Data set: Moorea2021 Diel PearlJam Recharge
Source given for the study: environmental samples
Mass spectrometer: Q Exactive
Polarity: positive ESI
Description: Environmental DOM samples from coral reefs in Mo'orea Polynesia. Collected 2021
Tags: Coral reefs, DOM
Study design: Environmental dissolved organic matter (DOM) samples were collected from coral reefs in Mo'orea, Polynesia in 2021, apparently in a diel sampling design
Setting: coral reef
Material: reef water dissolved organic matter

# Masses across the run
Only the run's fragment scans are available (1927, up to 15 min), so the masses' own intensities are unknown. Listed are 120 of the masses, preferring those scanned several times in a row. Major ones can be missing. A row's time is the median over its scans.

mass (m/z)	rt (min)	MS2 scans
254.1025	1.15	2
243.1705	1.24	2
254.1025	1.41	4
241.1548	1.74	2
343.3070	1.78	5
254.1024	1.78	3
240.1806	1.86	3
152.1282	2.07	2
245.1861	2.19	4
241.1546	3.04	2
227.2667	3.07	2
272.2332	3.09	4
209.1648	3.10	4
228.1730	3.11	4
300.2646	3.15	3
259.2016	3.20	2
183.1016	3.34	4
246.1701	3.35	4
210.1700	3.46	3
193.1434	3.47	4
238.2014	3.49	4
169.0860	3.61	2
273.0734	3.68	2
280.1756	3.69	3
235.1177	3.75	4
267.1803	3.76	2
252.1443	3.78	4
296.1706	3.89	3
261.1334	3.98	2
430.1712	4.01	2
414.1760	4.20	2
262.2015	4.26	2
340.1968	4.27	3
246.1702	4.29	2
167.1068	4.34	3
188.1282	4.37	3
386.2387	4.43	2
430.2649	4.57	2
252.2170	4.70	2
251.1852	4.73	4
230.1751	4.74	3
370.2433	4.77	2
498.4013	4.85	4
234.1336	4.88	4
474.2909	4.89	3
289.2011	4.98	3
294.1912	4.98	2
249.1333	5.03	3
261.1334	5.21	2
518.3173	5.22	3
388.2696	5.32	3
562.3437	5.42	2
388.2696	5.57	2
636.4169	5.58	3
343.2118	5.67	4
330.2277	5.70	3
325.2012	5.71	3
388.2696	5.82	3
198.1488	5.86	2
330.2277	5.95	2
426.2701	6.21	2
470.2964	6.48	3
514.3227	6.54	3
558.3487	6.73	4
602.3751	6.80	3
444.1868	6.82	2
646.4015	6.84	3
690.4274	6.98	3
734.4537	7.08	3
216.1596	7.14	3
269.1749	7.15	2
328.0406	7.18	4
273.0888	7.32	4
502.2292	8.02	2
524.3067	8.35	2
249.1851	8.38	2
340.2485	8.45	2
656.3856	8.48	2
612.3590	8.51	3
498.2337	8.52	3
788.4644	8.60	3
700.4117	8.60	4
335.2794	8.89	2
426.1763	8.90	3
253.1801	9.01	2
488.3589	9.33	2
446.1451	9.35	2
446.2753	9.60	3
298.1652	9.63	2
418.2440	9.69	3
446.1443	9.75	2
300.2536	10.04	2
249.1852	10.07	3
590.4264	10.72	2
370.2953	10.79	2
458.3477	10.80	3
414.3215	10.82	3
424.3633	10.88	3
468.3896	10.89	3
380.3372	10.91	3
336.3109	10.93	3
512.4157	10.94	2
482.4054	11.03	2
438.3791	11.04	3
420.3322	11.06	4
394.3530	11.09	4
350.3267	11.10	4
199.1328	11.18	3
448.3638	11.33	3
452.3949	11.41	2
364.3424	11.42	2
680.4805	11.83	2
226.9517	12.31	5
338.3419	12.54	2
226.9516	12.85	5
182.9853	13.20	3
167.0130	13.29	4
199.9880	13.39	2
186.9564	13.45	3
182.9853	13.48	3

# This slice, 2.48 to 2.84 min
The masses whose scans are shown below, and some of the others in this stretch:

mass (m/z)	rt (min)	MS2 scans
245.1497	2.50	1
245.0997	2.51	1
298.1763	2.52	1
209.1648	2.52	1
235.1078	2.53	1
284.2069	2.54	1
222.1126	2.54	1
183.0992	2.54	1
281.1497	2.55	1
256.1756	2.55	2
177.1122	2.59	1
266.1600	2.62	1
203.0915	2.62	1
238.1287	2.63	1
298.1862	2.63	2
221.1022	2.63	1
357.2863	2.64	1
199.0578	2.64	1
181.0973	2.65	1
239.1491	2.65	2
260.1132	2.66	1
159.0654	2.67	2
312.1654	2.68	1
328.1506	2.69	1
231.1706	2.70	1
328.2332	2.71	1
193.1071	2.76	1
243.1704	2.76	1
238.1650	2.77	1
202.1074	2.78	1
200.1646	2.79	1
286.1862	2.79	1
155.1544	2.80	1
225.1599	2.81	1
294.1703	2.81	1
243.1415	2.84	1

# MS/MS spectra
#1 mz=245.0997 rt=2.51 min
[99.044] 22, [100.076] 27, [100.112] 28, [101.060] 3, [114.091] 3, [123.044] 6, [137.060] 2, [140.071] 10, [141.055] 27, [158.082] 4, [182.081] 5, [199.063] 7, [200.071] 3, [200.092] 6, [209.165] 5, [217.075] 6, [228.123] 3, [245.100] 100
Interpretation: Composition C9H18NaO6+; not identified further. This ion alone may not settle the call.

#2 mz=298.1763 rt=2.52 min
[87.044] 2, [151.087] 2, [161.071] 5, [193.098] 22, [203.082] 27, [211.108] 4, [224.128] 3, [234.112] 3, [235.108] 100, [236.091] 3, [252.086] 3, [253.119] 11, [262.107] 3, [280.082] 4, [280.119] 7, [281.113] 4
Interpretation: Tentative composition C14H24N3O4+.
Peak assignments:
  m/z 161.071 C9H9N2O+
  m/z 193.098 C10H13N2O2+
  m/z 203.082 C11H11N2O2+
  m/z 211.108 C10H15N2O3+ (C4H9NO lost)
  m/z 235.108 C12H15N2O3+
  m/z 253.119 C12H17N2O4+ (C2H7N lost)

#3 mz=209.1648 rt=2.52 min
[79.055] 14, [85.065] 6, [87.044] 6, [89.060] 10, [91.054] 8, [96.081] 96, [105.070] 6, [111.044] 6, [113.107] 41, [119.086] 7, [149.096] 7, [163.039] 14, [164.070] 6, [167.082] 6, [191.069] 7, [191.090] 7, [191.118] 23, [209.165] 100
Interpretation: Composition C12H21N2O+; not identified further.
Peak assignments:
  m/z 79.055 C6H7+
  m/z 85.065 C5H9O+
  m/z 91.054 C7H7+
  m/z 96.081 C6H10N+
  m/z 105.070 C8H9+
  m/z 113.107 C6H13N2+ (C6H8O lost)
  m/z 119.086 C9H11+ (C3H10N2O lost)
  m/z 149.096 C10H13O+ (C2H8N2 lost)
  m/z 209.165 precursor

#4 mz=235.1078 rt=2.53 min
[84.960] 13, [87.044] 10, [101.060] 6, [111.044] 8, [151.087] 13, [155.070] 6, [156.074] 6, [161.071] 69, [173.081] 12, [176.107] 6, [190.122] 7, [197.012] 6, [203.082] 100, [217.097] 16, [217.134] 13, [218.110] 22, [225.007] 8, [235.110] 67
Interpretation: Composition C12H15N2O3+; not identified further.
Peak assignments:
  m/z 87.044 C4H7O2+
  m/z 101.060 C5H9O2+
  m/z 111.044 C6H7O2+
  m/z 151.087 C8H11N2O+ (C4H4O2 lost)
  m/z 155.070 C8H11O3+ (C4H4N2 lost)
  m/z 161.071 C9H9N2O+ (C3H6O2 lost)
  m/z 176.107 C11H14NO+ (CHNO2 lost)
  m/z 203.082 C11H11N2O2+ (CH4O lost)
  m/z 217.097 C12H13N2O2+ (H2O lost)
  m/z 235.110 precursor

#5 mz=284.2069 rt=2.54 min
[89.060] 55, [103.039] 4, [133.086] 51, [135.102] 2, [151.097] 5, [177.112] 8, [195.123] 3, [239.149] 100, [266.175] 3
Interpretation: [M+NH4]+ of C12H26O6; best candidate, uncertain: 3,6,9,12,15-Pentaoxaheptadecan-1-ol, CCOCCOCCOCCOCCOCCO. Class: Organooxygen compounds.
Peak assignments:
  m/z 89.060 C4H9O2+
  m/z 133.086 C6H13O3+
  m/z 151.097 C6H15O4+
  m/z 239.149 C10H23O6+ (C2H7N lost)
Structure candidates for C12H26O6 [M+NH4]+, most likely first:
  54% 3,6,9,12,15-Pentaoxaheptadecan-1-ol, CCOCCOCCOCCOCCOCCO
  46% other

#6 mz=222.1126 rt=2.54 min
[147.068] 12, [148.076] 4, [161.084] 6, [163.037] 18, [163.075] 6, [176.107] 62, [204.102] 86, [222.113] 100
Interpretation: C12H16NO3+; most likely C12H15NO3 as [M+H]+. No structure assigned.
Peak assignments:
  m/z 147.068 C9H9NO+•
  m/z 148.076 C9H10NO+ (C3H6O2 lost)
  m/z 163.075 C10H11O2+ (C2H5NO lost)
  m/z 176.107 C11H14NO+ (CH2O2 lost)
  m/z 204.102 C12H14NO2+ (H2O lost)
  m/z 222.113 precursor

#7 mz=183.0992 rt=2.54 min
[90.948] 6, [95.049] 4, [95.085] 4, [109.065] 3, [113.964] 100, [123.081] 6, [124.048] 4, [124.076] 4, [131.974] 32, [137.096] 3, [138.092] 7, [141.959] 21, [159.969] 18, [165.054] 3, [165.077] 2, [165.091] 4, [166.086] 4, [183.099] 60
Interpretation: Tentative composition C6H11N6O+. The call may need more than this one scan. Much of the strong signal is not assigned to this ion.

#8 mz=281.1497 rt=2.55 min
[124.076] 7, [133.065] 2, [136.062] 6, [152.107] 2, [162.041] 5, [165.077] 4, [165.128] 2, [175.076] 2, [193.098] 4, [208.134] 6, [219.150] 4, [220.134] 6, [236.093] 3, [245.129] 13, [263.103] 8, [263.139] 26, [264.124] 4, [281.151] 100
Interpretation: Composition C14H21N2O4+; not identified further.
Peak assignments:
  m/z 124.076 C7H10NO+
  m/z 133.065 C9H9O+
  m/z 152.107 C9H14NO+
  m/z 165.128 C11H17O+
  m/z 175.076 C11H11O2+
  m/z 193.098 C10H13N2O2+ (C4H8O2 lost)
  m/z 208.134 C12H18NO2+ (C2H3NO2 lost)
  m/z 219.150 C13H19N2O+ (CH2O3 lost)
  m/z 220.134 C13H18NO2+ (CH3NO2 lost)
  m/z 236.093 C12H14NO4+ (C2H7N lost)
  m/z 245.129 C14H17N2O2+ (2 H2O lost)
  m/z 263.139 C14H19N2O3+ (H2O lost)
  m/z 264.124 C14H18NO4+ (NH3 lost)
  m/z 281.151 precursor

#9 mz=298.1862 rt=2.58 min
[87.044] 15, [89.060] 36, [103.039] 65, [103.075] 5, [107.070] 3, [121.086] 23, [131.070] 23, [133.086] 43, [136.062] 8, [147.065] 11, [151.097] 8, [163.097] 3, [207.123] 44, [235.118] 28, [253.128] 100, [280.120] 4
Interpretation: C12H28NO7+; most likely C12H24O7 as [M+NH4]+. No structure assigned. Class: Carboxylic acids and derivatives.
Peak assignments:
  m/z 87.044 C4H7O2+
  m/z 89.060 C4H9O2+
  m/z 103.039 C4H7O3+
  m/z 103.075 C5H11O2+
  m/z 121.086 C5H13O3+
  m/z 131.070 C6H11O3+
  m/z 133.086 C6H13O3+
  m/z 147.065 C6H11O4+
  m/z 151.097 C6H15O4+
  m/z 207.123 C9H19O5+ (C3H9NO2 lost)
  m/z 235.118 C10H19O6+
  m/z 253.128 C10H21O7+ (C2H7N lost)
Structure candidates for C12H24O7 [M+NH4]+, most likely first:
  48% CCOC(=O)COCCOCCOCCOCCO
  52% other

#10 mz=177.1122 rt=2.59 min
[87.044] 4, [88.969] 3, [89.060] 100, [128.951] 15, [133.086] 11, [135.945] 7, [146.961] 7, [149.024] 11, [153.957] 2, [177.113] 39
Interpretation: Composition C8H17O4+; not identified further.
Peak assignments:
  m/z 87.044 C4H7O2+ (C4H10O2 lost)
  m/z 89.060 C4H9O2+ (C4H8O2 lost)
  m/z 133.086 C6H13O3+ (C2H4O lost)
  m/z 177.113 precursor

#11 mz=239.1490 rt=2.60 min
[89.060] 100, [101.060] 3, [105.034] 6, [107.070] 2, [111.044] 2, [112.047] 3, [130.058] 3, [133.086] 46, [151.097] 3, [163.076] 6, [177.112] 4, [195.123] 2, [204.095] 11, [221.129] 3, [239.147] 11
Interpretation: [M+H]+ of C10H22O6; best candidate, uncertain: pentaethylene glycol, OCCOCCOCCOCCOCCO. Class: Organooxygen compounds.
Peak assignments:
  m/z 89.060 C4H9O2+
  m/z 105.034 C7H5O+
  m/z 133.086 C6H13O3+
  m/z 239.147 precursor
Structure candidates for C10H22O6 [M+H]+, most likely first:
  69% pentaethylene glycol, OCCOCCOCCOCCOCCO
  31% other

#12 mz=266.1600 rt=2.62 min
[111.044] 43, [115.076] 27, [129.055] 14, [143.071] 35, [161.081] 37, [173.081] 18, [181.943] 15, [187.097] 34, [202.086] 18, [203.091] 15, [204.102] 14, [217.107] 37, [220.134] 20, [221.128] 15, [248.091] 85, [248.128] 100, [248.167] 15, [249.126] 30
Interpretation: C11H24NO6+; most likely C11H20O6 as [M+NH4]+. No structure assigned.

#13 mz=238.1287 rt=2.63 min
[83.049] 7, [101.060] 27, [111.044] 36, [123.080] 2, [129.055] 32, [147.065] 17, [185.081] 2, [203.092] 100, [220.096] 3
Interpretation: Composition C9H20NO6+; not identified further. Class: Hydroxy acids and derivatives.
Peak assignments:
  m/z 83.049 C5H7O+
  m/z 101.060 C5H9O2+
  m/z 111.044 C6H7O2+
  m/z 129.055 C6H9O3+
  m/z 147.065 C6H11O4+ (C3H9NO2 lost)
  m/z 203.092 C9H15O5+ (H2O + NH3 lost)

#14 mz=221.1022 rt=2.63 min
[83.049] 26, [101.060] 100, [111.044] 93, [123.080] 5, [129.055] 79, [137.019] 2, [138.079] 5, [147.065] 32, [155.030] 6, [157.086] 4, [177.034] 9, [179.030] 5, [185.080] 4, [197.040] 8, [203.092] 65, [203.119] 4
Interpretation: Composition C9H17O6+; not identified further.
Peak assignments:
  m/z 83.049 C5H7O+
  m/z 101.060 C5H9O2+
  m/z 111.044 C6H7O2+
  m/z 123.080 C8H11O+
  m/z 129.055 C6H9O3+ (C3H8O3 lost)
  m/z 147.065 C6H11O4+ (C3H6O2 lost)
  m/z 203.092 C9H15O5+ (H2O lost)

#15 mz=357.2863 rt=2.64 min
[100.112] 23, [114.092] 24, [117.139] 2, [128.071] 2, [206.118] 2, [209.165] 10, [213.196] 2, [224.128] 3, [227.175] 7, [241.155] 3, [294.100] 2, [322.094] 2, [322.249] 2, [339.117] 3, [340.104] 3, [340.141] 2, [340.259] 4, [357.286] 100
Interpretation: C18H37N4O3+; most likely C18H36N4O3 as [M+H]+. No structure assigned.
Peak assignments:
  m/z 100.112 C6H14N+
  m/z 114.092 C6H12NO+
  m/z 117.139 C6H17N2+
  m/z 128.071 C6H10NO2+
  m/z 209.165 C12H21N2O+
  m/z 213.196 C12H25N2O+
  m/z 227.175 C12H23N2O2+
  m/z 241.155 C12H21N2O3+
  m/z 322.249 C18H32N3O2+ (H2O + NH3 lost)
  m/z 340.259 C18H34N3O3+ (NH3 lost)
  m/z 357.286 precursor

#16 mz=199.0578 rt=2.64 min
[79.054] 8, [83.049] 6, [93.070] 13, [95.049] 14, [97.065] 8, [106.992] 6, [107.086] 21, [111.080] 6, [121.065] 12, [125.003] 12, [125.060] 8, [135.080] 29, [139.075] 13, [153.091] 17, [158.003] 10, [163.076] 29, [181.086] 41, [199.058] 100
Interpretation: Composition C7H12NaO5+; not identified further. This ion alone may not settle the call.

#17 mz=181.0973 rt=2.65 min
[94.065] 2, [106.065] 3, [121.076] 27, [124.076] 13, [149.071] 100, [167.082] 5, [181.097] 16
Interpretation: Composition C9H13N2O2+; not identified further.
Peak assignments:
  m/z 121.076 C7H9N2+ (C2H4O2 lost)
  m/z 124.076 C7H10NO+ (C2H3NO lost)
  m/z 149.071 C8H9N2O+ (CH4O lost)
  m/z 167.082 C8H11N2O2+ (CH2 lost)
  m/z 181.097 precursor

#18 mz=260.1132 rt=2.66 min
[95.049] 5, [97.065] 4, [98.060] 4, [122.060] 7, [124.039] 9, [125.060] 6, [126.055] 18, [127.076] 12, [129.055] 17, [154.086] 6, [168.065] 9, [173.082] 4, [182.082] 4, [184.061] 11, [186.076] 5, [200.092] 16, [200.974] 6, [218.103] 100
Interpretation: Composition C11H18NO6+; not identified further.
Peak assignments:
  m/z 95.049 C6H7O+
  m/z 122.060 C7H8NO+
  m/z 124.039 C6H6NO2+
  m/z 125.060 C7H9O2+
  m/z 126.055 C6H8NO2+
  m/z 127.076 C7H11O2+
  m/z 129.055 C6H9O3+
  m/z 154.086 C8H12NO2+
  m/z 168.065 C8H10NO3+ (C3H8O3 lost)
  m/z 173.082 C8H13O4+ (C3H5NO2 lost)
  m/z 184.061 C8H10NO4+ (C3H8O2 lost)
  m/z 186.076 C8H12NO4+ (C3H6O2 lost)
  m/z 200.092 C9H14NO4+ (C2H4O2 lost)
  m/z 218.103 C9H16NO5+ (C2H2O lost)

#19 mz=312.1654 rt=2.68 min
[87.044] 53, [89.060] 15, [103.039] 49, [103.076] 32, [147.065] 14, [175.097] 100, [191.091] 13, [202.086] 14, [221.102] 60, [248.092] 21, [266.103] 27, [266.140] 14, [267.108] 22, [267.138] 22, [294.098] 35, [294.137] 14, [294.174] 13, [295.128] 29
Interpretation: C12H26NO8+; most likely C12H22O8 as [M+NH4]+. No structure assigned. This scan alone may not settle the call.
Peak assignments:
  m/z 87.044 C4H7O2+
  m/z 89.060 C4H9O2+
  m/z 103.039 C4H7O3+
  m/z 103.076 C5H11O2+
  m/z 147.065 C6H11O4+
  m/z 175.097 C8H15O4+
  m/z 191.091 C8H15O5+
  m/z 221.102 C9H17O6+ (C3H9NO2 lost)
  m/z 267.108 C10H19O8+ (C2H7N lost)

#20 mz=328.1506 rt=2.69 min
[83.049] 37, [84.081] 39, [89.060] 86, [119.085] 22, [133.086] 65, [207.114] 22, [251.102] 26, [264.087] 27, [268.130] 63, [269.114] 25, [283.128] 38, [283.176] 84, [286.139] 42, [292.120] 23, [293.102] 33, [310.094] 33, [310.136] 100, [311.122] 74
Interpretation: Neutral losses: C2H2O to 286.139, C2H4O2 to 268.130. Low-mass fragments fit 133.086 C6H13O3+, 119.085 C9H11+, 89.060 C4H9O2+, 84.081 C5H10N+, 83.049 C5H7O+. Possible markers: 133.086 (polyethylene glycol unit), 89.060 (polyethylene glycol unit), 84.081 (lysine or pipecolate immonium).

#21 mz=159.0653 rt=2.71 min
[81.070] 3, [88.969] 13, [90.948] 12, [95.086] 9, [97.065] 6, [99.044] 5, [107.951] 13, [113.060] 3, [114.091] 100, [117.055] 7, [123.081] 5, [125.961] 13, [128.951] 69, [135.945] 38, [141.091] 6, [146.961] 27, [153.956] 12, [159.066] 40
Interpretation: Composition C7H11O4+; not identified further. This scan alone may not settle the call. Much of the strong signal is not assigned to this ion.

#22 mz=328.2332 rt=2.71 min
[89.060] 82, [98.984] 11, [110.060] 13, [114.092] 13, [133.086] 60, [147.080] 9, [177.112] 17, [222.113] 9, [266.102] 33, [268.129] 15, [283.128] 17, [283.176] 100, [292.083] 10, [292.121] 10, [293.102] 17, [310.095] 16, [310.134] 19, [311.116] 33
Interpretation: C14H34NO7+; most likely C14H30O7 as [M+NH4]+. No structure assigned. Class: Organooxygen compounds.
Peak assignments:
  m/z 89.060 C4H9O2+
  m/z 133.086 C6H13O3+
  m/z 147.080 C10H11O+
  m/z 177.112 C8H17O4+
  m/z 283.176 C12H27O7+ (C2H7N lost)

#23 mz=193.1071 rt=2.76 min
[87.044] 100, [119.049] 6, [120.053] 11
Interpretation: C8H17O5+; most likely C8H16O5 as [M+H]+. No structure assigned.
Peak assignments:
  m/z 87.044 C4H7O2+
Structure candidates for C8H16O5 [M+H]+, most likely first:
  29% 2-[2-(2-hydroxyethoxy)ethoxy]ethyl acetate, CC(=O)OCCOCCOCCO
  71% other

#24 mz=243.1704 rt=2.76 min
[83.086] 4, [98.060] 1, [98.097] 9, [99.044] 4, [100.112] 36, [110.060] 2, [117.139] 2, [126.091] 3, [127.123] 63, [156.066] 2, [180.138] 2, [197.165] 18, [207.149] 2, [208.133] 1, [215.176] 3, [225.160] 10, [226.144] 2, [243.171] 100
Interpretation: C12H23N2O3+; most likely C12H22N2O3 as [M+H]+. No structure assigned.
Peak assignments:
  m/z 83.086 C6H11+
  m/z 98.097 C6H12N+
  m/z 99.044 C5H7O2+
  m/z 100.112 C6H14N+
  m/z 126.091 C7H12NO+
  m/z 127.123 C7H15N2+
  m/z 197.165 C11H21N2O+ (CH2O2 lost)
  m/z 215.176 C11H23N2O2+ (CO lost)
  m/z 225.160 C12H21N2O2+ (H2O lost)
  m/z 243.171 precursor

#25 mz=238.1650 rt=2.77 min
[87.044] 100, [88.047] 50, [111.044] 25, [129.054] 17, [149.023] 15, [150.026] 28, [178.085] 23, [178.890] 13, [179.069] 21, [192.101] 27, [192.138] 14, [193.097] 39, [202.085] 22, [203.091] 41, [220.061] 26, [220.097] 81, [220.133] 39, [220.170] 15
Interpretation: Tentative composition C10H24NO5+. This ion alone may not settle the call.

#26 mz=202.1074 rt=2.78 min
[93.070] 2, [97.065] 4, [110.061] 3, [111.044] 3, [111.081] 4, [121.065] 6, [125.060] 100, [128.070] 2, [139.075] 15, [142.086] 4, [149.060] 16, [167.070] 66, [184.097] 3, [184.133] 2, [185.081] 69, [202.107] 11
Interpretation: Composition C9H16NO4+; not identified further.
Peak assignments:
  m/z 111.081 C7H11O+ (C2H5NO3 lost)
  m/z 121.065 C8H9O+
  m/z 125.060 C7H9O2+ (C2H7NO2 lost)
  m/z 139.075 C8H11O2+ (CH5NO2 lost)
  m/z 149.060 C9H9O2+ (2 H2O + NH3 lost)
  m/z 167.070 C9H11O3+ (H2O + NH3 lost)
  m/z 185.081 C9H13O4+ (NH3 lost)
  m/z 202.107 precursor

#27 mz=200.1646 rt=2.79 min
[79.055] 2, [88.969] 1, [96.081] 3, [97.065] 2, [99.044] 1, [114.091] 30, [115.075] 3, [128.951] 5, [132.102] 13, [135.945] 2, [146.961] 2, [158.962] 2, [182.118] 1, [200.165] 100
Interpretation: C11H22NO2+; most likely C11H21NO2 as [M+H]+. No structure assigned. Class: Fatty Acyls.
Peak assignments:
  m/z 79.055 C6H7+
  m/z 96.081 C6H10N+
  m/z 97.065 C6H9O+
  m/z 114.091 C6H12NO+ (C5H10O lost)
  m/z 115.075 C6H11O2+ (C5H11N lost)
  m/z 132.102 C6H14NO2+ (C5H8 lost)
  m/z 200.165 precursor
Structure candidates for C11H21NO2 [M+H]+, most likely first:
  14% 6-(cyclopentylamino)hexanoic acid, O=C(O)CCCCCNC1CCCC1
  3% cyclopentyl 6-aminohexanoate, NCCCCCC(=O)OC1CCCC1
  83% other

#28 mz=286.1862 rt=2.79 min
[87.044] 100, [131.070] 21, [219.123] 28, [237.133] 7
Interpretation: C11H28NO7+; most likely C11H24O7 as [M+NH4]+. No structure assigned.
Peak assignments:
  m/z 87.044 C4H7O2+
  m/z 131.070 C6H11O3+
  m/z 219.123 C10H19O5+
  m/z 237.133 C10H21O6+
Structure candidates for C11H24O7 [M+NH4]+, most likely first:
  15% COC(O)COCCOCCOCCOCCO
  85% other

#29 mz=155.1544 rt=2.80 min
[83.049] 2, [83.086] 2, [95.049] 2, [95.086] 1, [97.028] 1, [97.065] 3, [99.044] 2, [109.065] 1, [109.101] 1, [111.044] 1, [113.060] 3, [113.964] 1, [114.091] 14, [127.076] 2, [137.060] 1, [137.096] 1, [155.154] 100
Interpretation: Low-mass fragments fit 109.101 C8H13+, 95.086 C7H11+, 83.086 C6H11+.

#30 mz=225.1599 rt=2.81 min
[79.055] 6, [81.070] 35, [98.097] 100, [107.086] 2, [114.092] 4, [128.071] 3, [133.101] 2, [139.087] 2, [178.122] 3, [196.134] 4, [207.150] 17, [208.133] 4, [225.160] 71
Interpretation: Elutes with scan 24, and together they fit one molecule, C12H22N2O3, as [M+H]+ there and [M+H-H2O]+ here. That would make the ion C12H21N2O2+.
Peak assignments:
  m/z 79.055 C6H7+
  m/z 81.070 C6H9+
  m/z 98.097 C6H12N+
  m/z 196.134 C11H18NO2+ (CH3N lost)
  m/z 207.150 C12H19N2O+ (H2O lost)
  m/z 225.160 precursor

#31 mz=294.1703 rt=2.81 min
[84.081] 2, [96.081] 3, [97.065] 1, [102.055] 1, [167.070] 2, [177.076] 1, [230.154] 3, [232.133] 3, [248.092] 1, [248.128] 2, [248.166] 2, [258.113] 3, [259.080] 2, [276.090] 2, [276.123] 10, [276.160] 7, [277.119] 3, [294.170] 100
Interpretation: Tentative composition C16H24NO4+.
Peak assignments:
  m/z 84.081 C5H10N+
  m/z 96.081 C6H10N+
  m/z 97.065 C6H9O+
  m/z 102.055 C4H8NO2+
  m/z 167.070 C9H11O3+
  m/z 230.154 C15H20NO+ (CH2O2 + H2O lost)
  m/z 232.133 C14H18NO2+ (C2H6O2 lost)
  m/z 248.128 C14H18NO3+ (C2H6O lost)
  m/z 248.166 C15H22NO2+ (CH2O2 lost)
  m/z 276.160 C16H22NO3+ (H2O lost)
  m/z 294.170 precursor

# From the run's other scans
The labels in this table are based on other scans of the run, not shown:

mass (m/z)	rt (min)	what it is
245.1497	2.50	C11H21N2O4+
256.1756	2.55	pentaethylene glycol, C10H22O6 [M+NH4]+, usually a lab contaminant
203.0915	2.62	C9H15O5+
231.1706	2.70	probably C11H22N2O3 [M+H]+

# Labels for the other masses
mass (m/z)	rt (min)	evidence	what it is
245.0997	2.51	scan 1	probably C9H18NaO6+
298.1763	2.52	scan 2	tentatively C14H24N3O4+
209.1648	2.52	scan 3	C12H21N2O+
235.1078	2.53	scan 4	C12H15N2O3+
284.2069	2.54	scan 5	tentatively 3,6,9,12,15-Pentaoxaheptadecan-1-ol, C12H26O6 [M+NH4]+, usually a lab contaminant
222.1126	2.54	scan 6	probably C12H15NO3 [M+H]+
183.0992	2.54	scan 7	tentatively C6H11N6O+ (the spectrum may be mixed)
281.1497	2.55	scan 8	C14H21N2O4+
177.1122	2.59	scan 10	C8H17O4+
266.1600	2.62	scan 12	probably C11H20O6 [M+NH4]+
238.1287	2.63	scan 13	C9H20NO6+
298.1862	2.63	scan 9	probably C12H24O7 [M+NH4]+
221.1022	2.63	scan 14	C9H17O6+
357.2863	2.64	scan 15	probably C18H36N4O3 [M+H]+
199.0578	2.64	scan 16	probably C7H12NaO5+
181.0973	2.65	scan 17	C9H13N2O2+
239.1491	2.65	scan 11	tentatively pentaethylene glycol, C10H22O6 [M+H]+, usually a lab contaminant
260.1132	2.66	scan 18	C11H18NO6+
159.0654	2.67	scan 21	probably C7H11O4+ (the spectrum may be mixed)
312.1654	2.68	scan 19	probably C12H22O8 [M+NH4]+
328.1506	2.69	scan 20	unknown
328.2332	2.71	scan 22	probably C14H30O7 [M+NH4]+
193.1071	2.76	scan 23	probably C8H16O5 [M+H]+
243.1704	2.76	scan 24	probably C12H22N2O3 [M+H]+
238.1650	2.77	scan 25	tentatively C10H24NO5+
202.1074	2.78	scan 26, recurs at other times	C9H16NO4+ (perhaps background, or a peak's tail)
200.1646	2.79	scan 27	probably C11H21NO2 [M+H]+
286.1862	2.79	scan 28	probably C11H24O7 [M+NH4]+
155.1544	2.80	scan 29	unknown
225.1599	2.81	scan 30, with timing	probably [M+H-H2O]+ of the molecule that gives 243.1704 (C12H22N2O3)
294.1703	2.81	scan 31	tentatively C16H24NO4+
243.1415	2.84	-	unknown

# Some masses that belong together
- At 2.76 min, 2 masses probably come from one molecule, C12H22N2O3: 243.1704 [M+H]+ and 225.1599 [M+H-H2O]+.